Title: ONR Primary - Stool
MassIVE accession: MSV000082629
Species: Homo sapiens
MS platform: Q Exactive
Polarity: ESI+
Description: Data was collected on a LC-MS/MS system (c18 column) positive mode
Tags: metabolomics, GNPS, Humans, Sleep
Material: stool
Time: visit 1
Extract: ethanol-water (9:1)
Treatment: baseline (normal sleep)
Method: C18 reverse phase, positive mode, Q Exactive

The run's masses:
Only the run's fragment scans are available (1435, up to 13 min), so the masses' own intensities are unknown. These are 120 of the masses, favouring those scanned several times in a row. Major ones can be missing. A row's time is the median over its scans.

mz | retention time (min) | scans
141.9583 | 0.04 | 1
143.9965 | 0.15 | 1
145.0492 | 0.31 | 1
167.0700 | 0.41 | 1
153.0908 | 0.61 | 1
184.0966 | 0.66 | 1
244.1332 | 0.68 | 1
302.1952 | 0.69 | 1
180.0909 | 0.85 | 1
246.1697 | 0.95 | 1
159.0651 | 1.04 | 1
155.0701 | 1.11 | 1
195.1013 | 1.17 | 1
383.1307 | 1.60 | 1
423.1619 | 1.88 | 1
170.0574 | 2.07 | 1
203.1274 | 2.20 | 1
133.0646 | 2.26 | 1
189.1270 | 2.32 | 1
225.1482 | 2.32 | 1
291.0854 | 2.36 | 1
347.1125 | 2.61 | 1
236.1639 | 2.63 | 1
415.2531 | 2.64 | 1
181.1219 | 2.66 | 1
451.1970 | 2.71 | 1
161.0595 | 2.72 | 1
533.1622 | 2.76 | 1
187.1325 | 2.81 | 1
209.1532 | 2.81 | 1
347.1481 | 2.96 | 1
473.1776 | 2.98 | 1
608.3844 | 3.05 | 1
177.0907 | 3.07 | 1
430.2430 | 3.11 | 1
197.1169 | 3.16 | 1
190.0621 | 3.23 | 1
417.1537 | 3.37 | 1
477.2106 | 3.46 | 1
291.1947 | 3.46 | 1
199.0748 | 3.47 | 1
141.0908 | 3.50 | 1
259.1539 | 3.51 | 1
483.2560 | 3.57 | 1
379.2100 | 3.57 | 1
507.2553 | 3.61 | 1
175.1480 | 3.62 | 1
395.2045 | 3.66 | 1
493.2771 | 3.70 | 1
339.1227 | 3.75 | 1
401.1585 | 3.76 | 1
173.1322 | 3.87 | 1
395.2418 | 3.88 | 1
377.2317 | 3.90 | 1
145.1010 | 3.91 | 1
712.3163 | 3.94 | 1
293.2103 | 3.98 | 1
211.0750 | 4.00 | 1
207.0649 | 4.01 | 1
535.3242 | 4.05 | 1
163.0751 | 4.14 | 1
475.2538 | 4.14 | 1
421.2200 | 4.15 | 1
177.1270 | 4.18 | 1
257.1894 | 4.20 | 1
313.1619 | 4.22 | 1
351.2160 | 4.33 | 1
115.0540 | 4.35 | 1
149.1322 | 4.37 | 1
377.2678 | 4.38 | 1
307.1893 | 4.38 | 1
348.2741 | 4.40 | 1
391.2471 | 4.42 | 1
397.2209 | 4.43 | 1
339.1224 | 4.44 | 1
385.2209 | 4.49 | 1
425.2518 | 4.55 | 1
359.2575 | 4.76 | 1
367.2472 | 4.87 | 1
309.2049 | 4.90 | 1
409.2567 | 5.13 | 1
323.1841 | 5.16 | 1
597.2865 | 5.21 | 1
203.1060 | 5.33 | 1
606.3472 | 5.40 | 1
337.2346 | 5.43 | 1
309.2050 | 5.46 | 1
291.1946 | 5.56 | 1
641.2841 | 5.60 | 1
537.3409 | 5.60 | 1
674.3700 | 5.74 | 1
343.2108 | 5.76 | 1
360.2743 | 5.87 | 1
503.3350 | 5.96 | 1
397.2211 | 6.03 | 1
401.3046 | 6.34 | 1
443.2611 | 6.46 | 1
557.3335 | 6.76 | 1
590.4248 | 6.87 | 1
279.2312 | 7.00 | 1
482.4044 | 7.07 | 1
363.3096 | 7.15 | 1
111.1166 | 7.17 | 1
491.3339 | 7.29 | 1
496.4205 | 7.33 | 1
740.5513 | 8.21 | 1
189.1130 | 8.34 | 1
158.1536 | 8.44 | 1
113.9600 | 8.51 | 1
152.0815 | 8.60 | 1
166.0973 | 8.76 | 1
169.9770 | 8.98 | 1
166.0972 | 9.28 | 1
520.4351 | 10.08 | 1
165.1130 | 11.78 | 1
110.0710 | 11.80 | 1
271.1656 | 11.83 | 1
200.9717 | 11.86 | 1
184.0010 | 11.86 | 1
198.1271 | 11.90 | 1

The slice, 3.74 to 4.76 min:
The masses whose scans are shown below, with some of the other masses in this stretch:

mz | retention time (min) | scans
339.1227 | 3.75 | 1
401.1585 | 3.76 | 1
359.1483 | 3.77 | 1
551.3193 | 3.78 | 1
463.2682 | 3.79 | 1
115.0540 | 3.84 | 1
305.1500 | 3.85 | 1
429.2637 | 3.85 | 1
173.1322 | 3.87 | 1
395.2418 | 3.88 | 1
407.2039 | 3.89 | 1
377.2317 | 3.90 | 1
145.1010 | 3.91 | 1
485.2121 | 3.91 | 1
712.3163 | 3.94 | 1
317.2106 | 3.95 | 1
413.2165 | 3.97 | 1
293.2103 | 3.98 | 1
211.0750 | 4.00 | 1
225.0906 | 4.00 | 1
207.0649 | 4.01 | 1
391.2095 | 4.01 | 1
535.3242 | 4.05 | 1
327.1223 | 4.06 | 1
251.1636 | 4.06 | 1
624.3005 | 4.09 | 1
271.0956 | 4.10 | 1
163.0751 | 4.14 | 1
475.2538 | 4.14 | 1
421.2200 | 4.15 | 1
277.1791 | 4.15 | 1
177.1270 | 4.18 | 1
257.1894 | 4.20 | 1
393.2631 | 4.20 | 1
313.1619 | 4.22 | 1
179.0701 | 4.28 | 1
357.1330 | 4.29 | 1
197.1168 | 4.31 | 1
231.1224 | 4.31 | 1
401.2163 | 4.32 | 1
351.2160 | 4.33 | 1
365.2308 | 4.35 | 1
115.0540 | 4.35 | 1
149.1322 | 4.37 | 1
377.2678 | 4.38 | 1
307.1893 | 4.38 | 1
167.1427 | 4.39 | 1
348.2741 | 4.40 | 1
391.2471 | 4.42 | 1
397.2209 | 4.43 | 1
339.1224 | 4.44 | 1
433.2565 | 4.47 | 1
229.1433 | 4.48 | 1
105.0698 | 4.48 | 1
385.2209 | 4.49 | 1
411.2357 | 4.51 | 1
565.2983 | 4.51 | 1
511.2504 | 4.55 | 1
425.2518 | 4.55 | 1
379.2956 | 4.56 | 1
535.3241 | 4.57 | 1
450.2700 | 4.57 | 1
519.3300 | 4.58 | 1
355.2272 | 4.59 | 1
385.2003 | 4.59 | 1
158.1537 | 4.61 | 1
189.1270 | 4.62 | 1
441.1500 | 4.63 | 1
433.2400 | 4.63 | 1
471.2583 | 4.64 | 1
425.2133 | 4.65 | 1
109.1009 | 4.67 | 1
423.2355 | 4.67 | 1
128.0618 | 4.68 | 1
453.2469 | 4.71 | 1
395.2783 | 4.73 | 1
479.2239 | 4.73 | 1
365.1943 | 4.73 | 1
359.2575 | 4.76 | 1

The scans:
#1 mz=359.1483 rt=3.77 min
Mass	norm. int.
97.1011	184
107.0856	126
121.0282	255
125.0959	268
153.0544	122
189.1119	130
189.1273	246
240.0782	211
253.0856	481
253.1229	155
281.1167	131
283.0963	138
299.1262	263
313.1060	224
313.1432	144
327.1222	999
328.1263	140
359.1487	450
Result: The ion is C20H23O6+.
Fragment ions:
  97.1011 = C7H13+
  107.0856 = C8H11+
  121.0282 = C7H5O2+
  125.0959 = C8H13O+
  153.0544 = C8H9O3+
  189.1119 = C9H17O4+
  189.1273 = C13H17O+
  240.0782 = C15H12O3+•
  253.0856 = C16H13O3+
  253.1229 = C17H17O2+
  281.1167 = C18H17O3+ loss of C2H6O3
  283.0963 = C17H15O4+ loss of C3H8O2
  313.1060 = C18H17O5+ loss of C2H6O
  313.1432 = C19H21O4+ loss of CH2O2
  327.1222 = C19H19O5+ loss of CH4O
  359.1487 = precursor

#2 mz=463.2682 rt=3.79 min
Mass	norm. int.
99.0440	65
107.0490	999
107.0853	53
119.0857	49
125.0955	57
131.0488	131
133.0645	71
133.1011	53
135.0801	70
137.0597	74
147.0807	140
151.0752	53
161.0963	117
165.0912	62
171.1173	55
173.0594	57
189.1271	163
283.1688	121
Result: The ion is C26H39O7+.
Fragment ions:
  99.0440 = C5H7O2+
  107.0490 = C7H7O+
  107.0853 = C8H11+
  119.0857 = C9H11+
  125.0955 = C8H13O+
  131.0488 = C9H7O+
  133.0645 = C9H9O+
  133.1011 = C10H13+
  135.0801 = C9H11O+
  137.0597 = C8H9O2+
  147.0807 = C10H11O+
  151.0752 = C9H11O2+
  161.0963 = C11H13O+
  165.0912 = C10H13O2+
  171.1173 = C13H15+
  173.0594 = C11H9O2+
  189.1271 = C13H17O+
  283.1688 = C19H23O2+

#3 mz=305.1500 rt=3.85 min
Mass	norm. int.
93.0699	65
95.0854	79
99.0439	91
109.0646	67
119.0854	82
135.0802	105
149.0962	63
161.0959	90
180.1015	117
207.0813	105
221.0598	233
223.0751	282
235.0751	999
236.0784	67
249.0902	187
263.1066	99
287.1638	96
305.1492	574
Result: By mass alone: 149.0962 C10H13O+, 135.0802 C9H11O+, 119.0854 C9H11+, 109.0646 C7H9O+, 99.0439 C5H7O2+, 95.0854 C7H11+, 93.0699 C7H9+. Formula: undetermined. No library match.

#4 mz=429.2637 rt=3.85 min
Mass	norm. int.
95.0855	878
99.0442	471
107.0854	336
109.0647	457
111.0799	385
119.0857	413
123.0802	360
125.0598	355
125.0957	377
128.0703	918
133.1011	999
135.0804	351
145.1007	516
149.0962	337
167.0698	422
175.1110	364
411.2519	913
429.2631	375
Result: Best ion formula, uncertain: C26H37O5+.
Fragment ions:
  95.0855 = C7H11+
  99.0442 = C5H7O2+
  107.0854 = C8H11+
  109.0647 = C7H9O+
  111.0799 = C7H11O+
  119.0857 = C9H11+
  123.0802 = C8H11O+
  125.0598 = C7H9O2+
  125.0957 = C8H13O+
  133.1011 = C10H13+
  135.0804 = C9H11O+
  145.1007 = C11H13+
  149.0962 = C10H13O+
  167.0698 = C9H11O3+
  175.1110 = C12H15O+
  411.2519 = C26H35O4+ loss of H2O
  429.2631 = precursor

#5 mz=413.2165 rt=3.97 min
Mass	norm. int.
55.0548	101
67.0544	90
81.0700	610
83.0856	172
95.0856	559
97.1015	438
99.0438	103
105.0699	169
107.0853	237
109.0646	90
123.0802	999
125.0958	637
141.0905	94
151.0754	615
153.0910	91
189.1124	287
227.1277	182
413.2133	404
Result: Best ion formula, uncertain: C21H33O8+. This ion alone may not settle the call.
Fragment ions:
  55.0548 = C4H7+
  67.0544 = C5H7+
  81.0700 = C6H9+
  83.0856 = C6H11+
  95.0856 = C7H11+
  97.1015 = C7H13+
  99.0438 = C5H7O2+
  105.0699 = C8H9+
  107.0853 = C8H11+
  109.0646 = C7H9O+
  123.0802 = C8H11O+
  125.0958 = C8H13O+
  141.0905 = C8H13O2+
  151.0754 = C9H11O2+
  153.0910 = C9H13O2+
  189.1124 = C9H17O4+
  227.1277 = C12H19O4+
  413.2133 = precursor

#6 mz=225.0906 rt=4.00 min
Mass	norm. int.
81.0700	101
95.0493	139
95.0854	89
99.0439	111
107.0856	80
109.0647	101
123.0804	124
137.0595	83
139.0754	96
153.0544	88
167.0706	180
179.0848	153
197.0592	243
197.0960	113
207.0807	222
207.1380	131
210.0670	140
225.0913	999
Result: The ion is C15H13O2+.
Fragment ions:
  95.0493 = C6H7O+
  99.0439 = C5H7O2+
  109.0647 = C7H9O+
  137.0595 = C8H9O2+ loss of C7H4
  179.0848 = C14H11+ loss of CH2O2
  197.0592 = C13H9O2+ loss of C2H4
  197.0960 = C14H13O+ loss of CO
  207.0807 = C15H11O+ loss of H2O
  210.0670 = C14H10O2+•
  225.0913 = precursor

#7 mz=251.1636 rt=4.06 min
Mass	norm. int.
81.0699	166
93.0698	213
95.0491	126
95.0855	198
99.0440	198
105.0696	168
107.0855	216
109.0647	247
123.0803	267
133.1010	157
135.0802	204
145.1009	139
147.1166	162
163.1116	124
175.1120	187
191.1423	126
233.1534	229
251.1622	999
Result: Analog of 1-methyl-4-(6-methylhept-5-en-2-yl)-2,3-dioxabicyclo[2.2.2]oct-5-ene (CC(C)=CCCC(C)C12C=CC(C)(CC1)OO2); mass difference +13.9793, +O -H2. 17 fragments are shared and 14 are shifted. Ion C15H23O3+, neutral C15H22O3. The formula is firmer than the structure.
Fragment ions:
  81.0699 = C6H9+
  93.0698 = C7H9+
  95.0491 = C6H7O+
  95.0855 = C7H11+
  99.0440 = C5H7O2+
  105.0696 = C8H9+
  107.0855 = C8H11+
  109.0647 = C7H9O+
  123.0803 = C8H11O+
  133.1010 = C10H13+
  135.0802 = C9H11O+
  145.1009 = C11H13+
  147.1166 = C11H15+
  163.1116 = C11H15O+ loss of C4H8O2
  175.1120 = C12H15O+ loss of C3H8O2
  191.1423 = C13H19O+ loss of C2H4O2
  233.1534 = C15H21O2+ loss of H2O
  251.1622 = precursor

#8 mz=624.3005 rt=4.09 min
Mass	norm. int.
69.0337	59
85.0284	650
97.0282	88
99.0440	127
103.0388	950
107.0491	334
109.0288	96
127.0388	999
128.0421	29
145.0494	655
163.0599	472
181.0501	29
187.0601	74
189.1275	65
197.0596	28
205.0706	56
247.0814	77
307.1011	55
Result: C31H46NO12+; most likely C31H42O12 as [M+NH4]+. No structure assigned. Class: Saccharolipids.
Fragment ions:
  69.0337 = C4H5O+
  85.0284 = C4H5O2+
  97.0282 = C5H5O2+
  99.0440 = C5H7O2+
  103.0388 = C4H7O3+
  107.0491 = C7H7O+
  109.0288 = C6H5O2+
  127.0388 = C6H7O3+
  145.0494 = C6H9O4+
  163.0599 = C6H11O5+
  187.0601 = C8H11O5+
  189.1275 = C13H17O+
  205.0706 = C8H13O6+
  247.0814 = C10H15O7+
  307.1011 = C12H19O9+
Possible structures for C31H42O12 [M+NH4]+ (probability):
  CC(O)(CC(=O)O)CC(=O)OCC1OC(OC(CCCCc2ccc(O)cc2)CCc2ccc(O)cc2)C(O)C(O)C1O (in silico) 0.15
  not listed 0.85

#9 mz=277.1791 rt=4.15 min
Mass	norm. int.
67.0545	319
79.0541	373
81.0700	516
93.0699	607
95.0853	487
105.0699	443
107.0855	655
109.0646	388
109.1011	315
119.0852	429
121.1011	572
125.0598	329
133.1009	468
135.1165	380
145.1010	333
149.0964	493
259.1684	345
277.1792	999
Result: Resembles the [M+H-H2O]+ spectrum of 2-Methyl-6-methylidene-9-propan-2-yl-11-oxatricyclo[6.2.1.01,5]undecan-8-ol (C=C1CC2(O)OC3(CC2C(C)C)C(C)CCC13, m/z 219.1743); the precursor differs by +C2H2O2. (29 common, 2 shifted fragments) Ion formula C17H25O3+. The link is tentative.
Fragment ions:
  67.0545 = C5H7+
  79.0541 = C6H7+
  81.0700 = C6H9+
  93.0699 = C7H9+
  95.0853 = C7H11+
  105.0699 = C8H9+
  107.0855 = C8H11+
  109.0646 = C7H9O+
  109.1011 = C8H13+
  119.0852 = C9H11+
  121.1011 = C9H13+
  125.0598 = C7H9O2+
  133.1009 = C10H13+
  135.1165 = C10H15+
  145.1010 = C11H13+
  149.0964 = C10H13O+
  259.1684 = C17H23O2+ loss of H2O
  277.1792 = precursor

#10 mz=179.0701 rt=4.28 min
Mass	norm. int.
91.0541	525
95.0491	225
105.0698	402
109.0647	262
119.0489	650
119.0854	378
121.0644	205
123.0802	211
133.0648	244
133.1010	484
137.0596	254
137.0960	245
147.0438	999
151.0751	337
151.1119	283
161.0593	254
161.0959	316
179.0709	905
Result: The ion is C10H11O3+.
Fragment ions:
  91.0541 = C7H7+ loss of C3H4O3
  95.0491 = C6H7O+ loss of C4H4O2
  105.0698 = C8H9+ loss of C2H2O3
  109.0647 = C7H9O+ loss of C3H2O2
  119.0489 = C8H7O+ loss of C2H4O2
  121.0644 = C8H9O+ loss of C2H2O2
  123.0802 = C8H11O+ loss of C2O2
  133.0648 = C9H9O+ loss of CH2O2
  137.0596 = C8H9O2+ loss of C2H2O
  147.0438 = C9H7O2+ loss of CH4O
  151.0751 = C9H11O2+ loss of CO
  161.0593 = C10H9O2+ loss of H2O
  179.0709 = precursor

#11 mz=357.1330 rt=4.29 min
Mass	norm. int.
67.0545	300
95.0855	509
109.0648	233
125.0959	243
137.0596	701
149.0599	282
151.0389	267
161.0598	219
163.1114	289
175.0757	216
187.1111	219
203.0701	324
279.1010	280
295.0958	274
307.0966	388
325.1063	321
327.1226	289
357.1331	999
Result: The ion is C20H21O6+.
Fragment ions:
  67.0545 = C5H7+
  95.0855 = C7H11+
  109.0648 = C7H9O+
  125.0959 = C8H13O+
  137.0596 = C8H9O2+
  149.0599 = C9H9O2+
  151.0389 = C8H7O3+
  161.0598 = C10H9O2+
  163.1114 = C11H15O+
  175.0757 = C11H11O2+
  187.1111 = C13H15O+
  203.0701 = C12H11O3+
  279.1010 = C18H15O3+ loss of C2H6O3
  295.0958 = C18H15O4+ loss of C2H6O2
  307.0966 = C19H15O4+
  325.1063 = C19H17O5+ loss of CH4O
  327.1226 = C19H19O5+ loss of CH2O
  357.1331 = precursor

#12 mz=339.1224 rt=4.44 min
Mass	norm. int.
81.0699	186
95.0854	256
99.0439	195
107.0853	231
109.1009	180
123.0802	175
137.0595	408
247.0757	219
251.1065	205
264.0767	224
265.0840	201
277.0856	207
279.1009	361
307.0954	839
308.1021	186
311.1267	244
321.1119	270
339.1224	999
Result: The ion is C20H19O5+.
Fragment ions:
  81.0699 = C6H9+
  95.0854 = C7H11+
  99.0439 = C5H7O2+
  107.0853 = C8H11+
  109.1009 = C8H13+
  123.0802 = C8H11O+
  137.0595 = C8H9O2+
  247.0757 = C17H11O2+ loss of C3H8O3
  251.1065 = C17H15O2+ loss of C3H4O3
  277.0856 = C18H13O3+ loss of C2H6O2
  279.1009 = C18H15O3+ loss of C2H4O2
  307.0954 = C19H15O4+ loss of CH4O
  311.1267 = C19H19O4+ loss of CO
  321.1119 = C20H17O4+ loss of H2O
  339.1224 = precursor

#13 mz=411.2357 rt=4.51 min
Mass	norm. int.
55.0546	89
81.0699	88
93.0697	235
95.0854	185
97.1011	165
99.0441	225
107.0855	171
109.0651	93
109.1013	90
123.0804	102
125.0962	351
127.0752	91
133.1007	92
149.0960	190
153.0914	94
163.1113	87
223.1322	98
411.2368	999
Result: The ion is C22H35O7+. This ion alone may not settle the call.
Fragment ions:
  55.0546 = C4H7+
  81.0699 = C6H9+
  93.0697 = C7H9+
  95.0854 = C7H11+
  97.1011 = C7H13+
  99.0441 = C5H7O2+
  107.0855 = C8H11+
  109.0651 = C7H9O+
  109.1013 = C8H13+
  123.0804 = C8H11O+
  125.0962 = C8H13O+
  127.0752 = C7H11O2+
  133.1007 = C10H13+
  149.0960 = C10H13O+
  153.0914 = C9H13O2+
  163.1113 = C11H15O+
  223.1322 = C13H19O3+
  411.2368 = precursor

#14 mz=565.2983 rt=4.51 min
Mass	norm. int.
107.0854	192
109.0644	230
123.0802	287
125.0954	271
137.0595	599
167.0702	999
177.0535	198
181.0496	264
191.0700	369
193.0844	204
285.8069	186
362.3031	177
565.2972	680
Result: By mass alone: 167.0702 C9H11O3+, 123.0802 C8H11O+, 109.0644 C7H9O+, 107.0854 C8H11+. Formula: undetermined. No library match.

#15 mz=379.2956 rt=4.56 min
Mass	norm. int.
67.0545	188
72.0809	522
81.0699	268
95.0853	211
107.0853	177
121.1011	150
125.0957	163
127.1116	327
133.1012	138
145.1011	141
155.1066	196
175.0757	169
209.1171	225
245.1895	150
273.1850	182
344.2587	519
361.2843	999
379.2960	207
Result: Best ion formula, uncertain: C22H39N2O3+. A better scan would help confirm this.
Fragment ions:
  67.0545 = C5H7+
  72.0809 = C4H10N+
  81.0699 = C6H9+
  95.0853 = C7H11+
  107.0853 = C8H11+
  121.1011 = C9H13+
  125.0957 = C8H13O+
  127.1116 = C8H15O+
  133.1012 = C10H13+
  145.1011 = C11H13+
  155.1066 = C9H15O2+
  175.0757 = C11H11O2+
  209.1171 = C12H17O3+
  245.1895 = C17H25O+
  344.2587 = C22H34NO2+ loss of H2O + NH3
  361.2843 = C22H37N2O2+ loss of H2O
  379.2960 = precursor

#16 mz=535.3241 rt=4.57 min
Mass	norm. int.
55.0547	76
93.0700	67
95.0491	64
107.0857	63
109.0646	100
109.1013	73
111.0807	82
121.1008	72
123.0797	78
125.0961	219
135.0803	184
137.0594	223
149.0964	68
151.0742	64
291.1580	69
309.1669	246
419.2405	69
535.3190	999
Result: By mass alone: 149.0964 C10H13O+, 135.0803 C9H11O+, 125.0961 C8H13O+, 121.1008 C9H13+, 111.0807 C7H11O+, 109.1013 C8H13+, 109.0646 C7H9O+, 107.0857 C8H11+, 95.0491 C6H7O+, 93.0700 C7H9+. Formula: undetermined. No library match.

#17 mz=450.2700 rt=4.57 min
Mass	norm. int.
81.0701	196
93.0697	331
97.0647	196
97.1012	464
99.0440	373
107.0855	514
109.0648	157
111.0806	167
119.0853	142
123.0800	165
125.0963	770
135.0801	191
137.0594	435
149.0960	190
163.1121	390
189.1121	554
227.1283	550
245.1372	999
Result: Best ion formula, uncertain: C21H40NO9+.
Fragment ions:
  81.0701 = C6H9+
  93.0697 = C7H9+
  97.0647 = C6H9O+
  97.1012 = C7H13+
  99.0440 = C5H7O2+
  107.0855 = C8H11+
  109.0648 = C7H9O+
  111.0806 = C7H11O+
  119.0853 = C9H11+
  123.0800 = C8H11O+
  125.0963 = C8H13O+
  135.0801 = C9H11O+
  137.0594 = C8H9O2+
  149.0960 = C10H13O+
  163.1121 = C11H15O+
  189.1121 = C9H17O4+
  227.1283 = C12H19O4+
  245.1372 = C12H21O5+

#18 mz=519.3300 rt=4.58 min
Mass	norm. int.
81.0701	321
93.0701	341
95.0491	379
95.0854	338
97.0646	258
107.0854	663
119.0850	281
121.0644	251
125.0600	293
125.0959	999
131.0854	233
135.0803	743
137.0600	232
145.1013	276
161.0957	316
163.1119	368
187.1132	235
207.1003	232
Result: The ion is C30H47O7+. A better scan would help confirm this.
Fragment ions:
  81.0701 = C6H9+
  93.0701 = C7H9+
  95.0491 = C6H7O+
  95.0854 = C7H11+
  97.0646 = C6H9O+
  107.0854 = C8H11+
  119.0850 = C9H11+
  121.0644 = C8H9O+
  125.0600 = C7H9O2+
  125.0959 = C8H13O+
  131.0854 = C10H11+
  135.0803 = C9H11O+
  137.0600 = C8H9O2+
  145.1013 = C11H13+
  161.0957 = C11H13O+
  163.1119 = C11H15O+
Possible structures for C30H46O7 [M+H]+ (probability):
  Cucurbitacin F, CC(C)(O)C=CC(=O)C(C)(O)C1C(O)CC2(C)C3CC=C4C(CC(O)C(O)C4(C)C)C3(C)C(=O)CC12C 0.15
  Saponaceolide A, C=C1CCC(CCC2CCC3(OC2)OC2(O)CCC3(C)OC2(C)C)C(C)(C)C1CC=C1C(=O)OCC1O 0.06
  Saponaceolide H, C=C1CCC(CCC2CCC3(OC2)OC2(O)CCC3(C)OC2(C)C)C(C)(C)C1C(O)C=C1CCOC1=O 0.06
  not listed 0.73

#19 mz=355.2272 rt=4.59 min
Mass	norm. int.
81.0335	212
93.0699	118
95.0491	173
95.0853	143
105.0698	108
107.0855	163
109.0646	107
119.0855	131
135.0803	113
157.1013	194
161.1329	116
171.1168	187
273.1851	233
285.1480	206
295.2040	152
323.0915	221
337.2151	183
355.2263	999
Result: The ion is C23H31O3+.
Fragment ions:
  81.0335 = C5H5O+
  93.0699 = C7H9+
  95.0491 = C6H7O+
  95.0853 = C7H11+
  105.0698 = C8H9+
  107.0855 = C8H11+
  109.0646 = C7H9O+
  119.0855 = C9H11+
  135.0803 = C9H11O+
  157.1013 = C12H13+
  161.1329 = C12H17+
  171.1168 = C13H15+
  273.1851 = C18H25O2+ loss of C5H6O
  285.1480 = C18H21O3+ loss of C5H10
  337.2151 = C23H29O2+ loss of H2O
  355.2263 = precursor

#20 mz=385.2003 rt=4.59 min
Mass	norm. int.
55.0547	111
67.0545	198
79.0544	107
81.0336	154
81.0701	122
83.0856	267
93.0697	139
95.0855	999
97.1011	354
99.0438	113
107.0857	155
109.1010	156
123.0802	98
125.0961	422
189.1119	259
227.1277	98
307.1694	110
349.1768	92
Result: Best ion formula, uncertain: C23H29O5+.
Fragment ions:
  55.0547 = C4H7+
  67.0545 = C5H7+
  79.0544 = C6H7+
  81.0336 = C5H5O+
  81.0701 = C6H9+
  83.0856 = C6H11+
  93.0697 = C7H9+
  95.0855 = C7H11+
  97.1011 = C7H13+
  99.0438 = C5H7O2+
  107.0857 = C8H11+
  109.1010 = C8H13+
  123.0802 = C8H11O+
  125.0961 = C8H13O+
  189.1119 = C9H17O4+
  227.1277 = C12H19O4+
  307.1694 = C21H23O2+ loss of C2H6O3

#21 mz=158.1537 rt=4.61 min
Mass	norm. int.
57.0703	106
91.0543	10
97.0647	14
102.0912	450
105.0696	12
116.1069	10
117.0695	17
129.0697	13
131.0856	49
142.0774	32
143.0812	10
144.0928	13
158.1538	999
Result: Best ion formula, uncertain: C9H20NO+. The call may need more than this one scan.
Fragment ions:
  57.0703 = C4H9+
  102.0912 = C5H12NO+ loss of C4H8
  158.1538 = precursor

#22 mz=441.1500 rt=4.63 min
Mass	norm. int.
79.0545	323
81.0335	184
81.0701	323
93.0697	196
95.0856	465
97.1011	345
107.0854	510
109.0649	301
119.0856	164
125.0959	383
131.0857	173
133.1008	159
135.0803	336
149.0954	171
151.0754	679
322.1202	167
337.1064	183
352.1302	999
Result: By mass alone: 151.0754 C9H11O2+, 135.0803 C9H11O+, 133.1008 C10H13+, 131.0857 C10H11+, 125.0959 C8H13O+, 119.0856 C9H11+, 109.0649 C7H9O+, 107.0854 C8H11+, 97.1011 C7H13+, 95.0856 C7H11+, 93.0697 C7H9+, 81.0701 C6H9+, 81.0335 C5H5O+, 79.0545 C6H7+. Tentative formulas, best first: C22H26NaO8+, score 0.15. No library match.

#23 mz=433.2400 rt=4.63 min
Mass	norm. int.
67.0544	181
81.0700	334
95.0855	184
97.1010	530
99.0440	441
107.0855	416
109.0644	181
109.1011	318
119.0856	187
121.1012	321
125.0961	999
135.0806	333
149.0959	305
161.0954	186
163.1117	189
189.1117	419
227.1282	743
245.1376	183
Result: By mass alone: 163.1117 C11H15O+, 149.0959 C10H13O+, 135.0806 C9H11O+, 125.0961 C8H13O+, 121.1012 C9H13+, 119.0856 C9H11+, 109.1011 C8H13+, 109.0644 C7H9O+, 107.0855 C8H11+, 99.0440 C5H7O2+, 97.1010 C7H13+, 95.0855 C7H11+, 81.0700 C6H9+, 67.0544 C5H7+. Tentative formulas, best first: C25H37O4S+, score 0.37. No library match.

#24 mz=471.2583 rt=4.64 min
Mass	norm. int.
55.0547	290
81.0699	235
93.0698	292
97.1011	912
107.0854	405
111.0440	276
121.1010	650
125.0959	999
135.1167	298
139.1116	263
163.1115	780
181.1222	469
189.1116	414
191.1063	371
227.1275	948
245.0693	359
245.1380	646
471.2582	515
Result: Best ion formula, uncertain: C24H39O9+.
Fragment ions:
  55.0547 = C4H7+
  81.0699 = C6H9+
  93.0698 = C7H9+
  97.1011 = C7H13+
  107.0854 = C8H11+
  111.0440 = C6H7O2+
  121.1010 = C9H13+
  125.0959 = C8H13O+
  135.1167 = C10H15+
  139.1116 = C9H15O+
  163.1115 = C11H15O+
  181.1222 = C11H17O2+
  189.1116 = C9H17O4+
  191.1063 = C12H15O2+
  227.1275 = C12H19O4+
  245.1380 = C12H21O5+
  471.2582 = precursor

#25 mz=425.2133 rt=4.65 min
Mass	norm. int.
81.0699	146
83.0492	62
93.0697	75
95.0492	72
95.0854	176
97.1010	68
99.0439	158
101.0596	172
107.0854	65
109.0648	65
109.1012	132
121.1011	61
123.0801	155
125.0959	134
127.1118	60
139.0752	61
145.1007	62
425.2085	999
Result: By mass alone: 145.1007 C11H13+, 139.0752 C8H11O2+, 127.1118 C8H15O+, 125.0959 C8H13O+, 123.0801 C8H11O+, 121.1011 C9H13+, 109.1012 C8H13+, 109.0648 C7H9O+, 107.0854 C8H11+, 101.0596 C5H9O2+, 99.0439 C5H7O2+, 97.1010 C7H13+, 95.0854 C7H11+, 95.0492 C6H7O+, 93.0697 C7H9+, 83.0492 C5H7O+, 81.0699 C6H9+. Tentative formulas, best first: C26H33O3S+, score 0.48; C17H33N2O10+, score 0.10. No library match.

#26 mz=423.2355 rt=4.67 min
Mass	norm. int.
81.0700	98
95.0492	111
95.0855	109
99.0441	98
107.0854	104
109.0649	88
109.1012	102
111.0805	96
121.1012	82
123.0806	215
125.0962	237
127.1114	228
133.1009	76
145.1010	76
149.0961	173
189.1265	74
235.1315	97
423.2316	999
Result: By mass alone: 149.0961 C10H13O+, 145.1010 C11H13+, 133.1009 C10H13+, 127.1114 C8H15O+, 125.0962 C8H13O+, 123.0806 C8H11O+, 121.1012 C9H13+, 111.0805 C7H11O+, 109.1012 C8H13+, 109.0649 C7H9O+, 107.0854 C8H11+, 99.0441 C5H7O2+, 95.0855 C7H11+, 95.0492 C6H7O+, 81.0700 C6H9+. Tentative formulas, best first: C23H35O7+, score 0.19. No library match. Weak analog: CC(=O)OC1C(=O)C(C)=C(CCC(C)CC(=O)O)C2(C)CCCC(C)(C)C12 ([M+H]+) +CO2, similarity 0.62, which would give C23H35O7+.

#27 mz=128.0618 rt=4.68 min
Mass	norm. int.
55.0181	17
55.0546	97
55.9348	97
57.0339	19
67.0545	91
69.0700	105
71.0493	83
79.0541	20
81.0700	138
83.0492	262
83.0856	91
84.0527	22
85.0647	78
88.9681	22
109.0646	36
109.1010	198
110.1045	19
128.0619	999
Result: By mass alone: 67.0545 C5H7+. Formula: undetermined. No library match.

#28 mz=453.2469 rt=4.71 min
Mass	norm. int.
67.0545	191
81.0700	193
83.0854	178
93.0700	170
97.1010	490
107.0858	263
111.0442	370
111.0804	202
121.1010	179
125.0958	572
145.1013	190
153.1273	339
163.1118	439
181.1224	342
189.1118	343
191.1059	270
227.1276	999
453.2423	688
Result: The ion at 227.1276 would be the monomer if this is a proton-bound dimer. Tentative formulas, best first: C24H37O8+, score 0.79. If C24H37O8+: fragment formulas: 227.1276 C12H19O4+, 191.1059 C12H15O2+, 189.1118 C9H17O4+, 181.1224 C11H17O2+, 163.1118 C11H15O+, 153.1273 C10H17O+, 145.1013 C11H13+, 125.0958 C8H13O+, 121.1010 C9H13+, 111.0804 C7H11O+, 111.0442 C6H7O2+, 107.0858 C8H11+, 97.1010 C7H13+, 93.0700 C7H9+, 83.0854 C6H11+, 81.0700 C6H9+, 67.0545 C5H7+. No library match.

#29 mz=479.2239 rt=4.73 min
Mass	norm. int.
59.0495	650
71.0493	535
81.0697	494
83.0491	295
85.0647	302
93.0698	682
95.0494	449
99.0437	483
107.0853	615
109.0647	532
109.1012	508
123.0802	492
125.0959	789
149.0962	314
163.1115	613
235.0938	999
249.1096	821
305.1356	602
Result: By mass alone: 163.1115 C11H15O+, 149.0962 C10H13O+, 125.0959 C8H13O+, 123.0802 C8H11O+, 109.1012 C8H13+, 109.0647 C7H9O+, 107.0853 C8H11+, 99.0437 C5H7O2+, 95.0494 C6H7O+, 93.0698 C7H9+, 85.0647 C5H9O+, 83.0491 C5H7O+, 81.0697 C6H9+, 71.0493 C4H7O+, 59.0495 C3H7O+. Tentative formulas, best first: C23H36NaO9+, score 0.29. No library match.

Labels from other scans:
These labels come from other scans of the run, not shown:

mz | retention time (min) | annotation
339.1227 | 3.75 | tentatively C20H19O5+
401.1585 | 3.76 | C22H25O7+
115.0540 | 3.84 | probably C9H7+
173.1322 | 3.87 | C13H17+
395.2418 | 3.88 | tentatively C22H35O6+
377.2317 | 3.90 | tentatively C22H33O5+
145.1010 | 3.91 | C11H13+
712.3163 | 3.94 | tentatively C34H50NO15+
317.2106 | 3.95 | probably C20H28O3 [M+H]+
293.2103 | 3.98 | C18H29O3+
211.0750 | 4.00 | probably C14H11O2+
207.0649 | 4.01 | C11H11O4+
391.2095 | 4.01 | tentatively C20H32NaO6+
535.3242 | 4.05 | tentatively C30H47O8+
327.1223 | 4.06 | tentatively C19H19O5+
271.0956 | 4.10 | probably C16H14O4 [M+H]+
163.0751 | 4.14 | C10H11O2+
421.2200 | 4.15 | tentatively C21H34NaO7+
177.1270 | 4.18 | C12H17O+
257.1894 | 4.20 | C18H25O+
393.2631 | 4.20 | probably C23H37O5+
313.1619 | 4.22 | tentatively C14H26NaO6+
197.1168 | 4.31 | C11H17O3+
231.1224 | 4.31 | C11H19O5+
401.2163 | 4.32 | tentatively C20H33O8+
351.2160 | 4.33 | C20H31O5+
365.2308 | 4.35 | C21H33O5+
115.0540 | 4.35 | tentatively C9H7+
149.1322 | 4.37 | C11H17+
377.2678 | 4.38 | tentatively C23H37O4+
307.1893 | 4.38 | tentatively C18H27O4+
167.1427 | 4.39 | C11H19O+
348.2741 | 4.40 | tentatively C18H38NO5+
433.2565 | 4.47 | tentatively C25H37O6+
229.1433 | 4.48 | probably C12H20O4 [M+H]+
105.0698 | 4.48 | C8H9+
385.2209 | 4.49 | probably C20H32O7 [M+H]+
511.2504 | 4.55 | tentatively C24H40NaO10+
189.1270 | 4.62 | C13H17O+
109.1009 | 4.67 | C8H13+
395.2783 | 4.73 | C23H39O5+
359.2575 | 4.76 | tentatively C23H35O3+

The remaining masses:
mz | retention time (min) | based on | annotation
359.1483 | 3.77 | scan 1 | C20H23O6+
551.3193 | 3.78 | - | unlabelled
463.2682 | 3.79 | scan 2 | C26H39O7+
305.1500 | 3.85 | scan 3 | unlabelled
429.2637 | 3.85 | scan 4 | tentatively C26H37O5+
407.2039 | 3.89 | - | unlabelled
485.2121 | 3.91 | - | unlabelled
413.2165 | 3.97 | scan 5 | tentatively C21H33O8+
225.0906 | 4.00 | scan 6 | C15H13O2+
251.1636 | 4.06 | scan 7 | C15H23O3+
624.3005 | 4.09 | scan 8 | probably C31H42O12 [M+NH4]+
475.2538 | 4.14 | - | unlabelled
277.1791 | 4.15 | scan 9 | C17H25O3+
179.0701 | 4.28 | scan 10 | C10H11O3+
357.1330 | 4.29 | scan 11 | C20H21O6+
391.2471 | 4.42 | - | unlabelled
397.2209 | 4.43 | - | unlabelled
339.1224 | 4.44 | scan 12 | C20H19O5+
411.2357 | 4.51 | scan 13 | probably C22H35O7+
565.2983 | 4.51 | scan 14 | unlabelled
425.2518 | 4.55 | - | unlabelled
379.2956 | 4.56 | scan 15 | tentatively C22H39N2O3+
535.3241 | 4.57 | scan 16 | unlabelled
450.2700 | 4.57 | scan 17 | tentatively C21H40NO9+
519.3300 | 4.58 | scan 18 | probably C30H47O7+
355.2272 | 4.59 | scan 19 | C23H31O3+
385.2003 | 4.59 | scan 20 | tentatively C23H29O5+
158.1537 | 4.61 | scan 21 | tentatively C9H20NO+
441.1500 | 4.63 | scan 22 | unlabelled
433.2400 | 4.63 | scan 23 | unlabelled
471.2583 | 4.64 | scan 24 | tentatively C24H39O9+
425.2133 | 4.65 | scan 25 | unlabelled
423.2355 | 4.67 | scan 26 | unlabelled
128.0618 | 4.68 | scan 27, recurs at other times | unlabelled (perhaps background, or a peak's tail)
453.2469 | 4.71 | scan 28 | unlabelled
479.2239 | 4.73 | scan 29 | unlabelled
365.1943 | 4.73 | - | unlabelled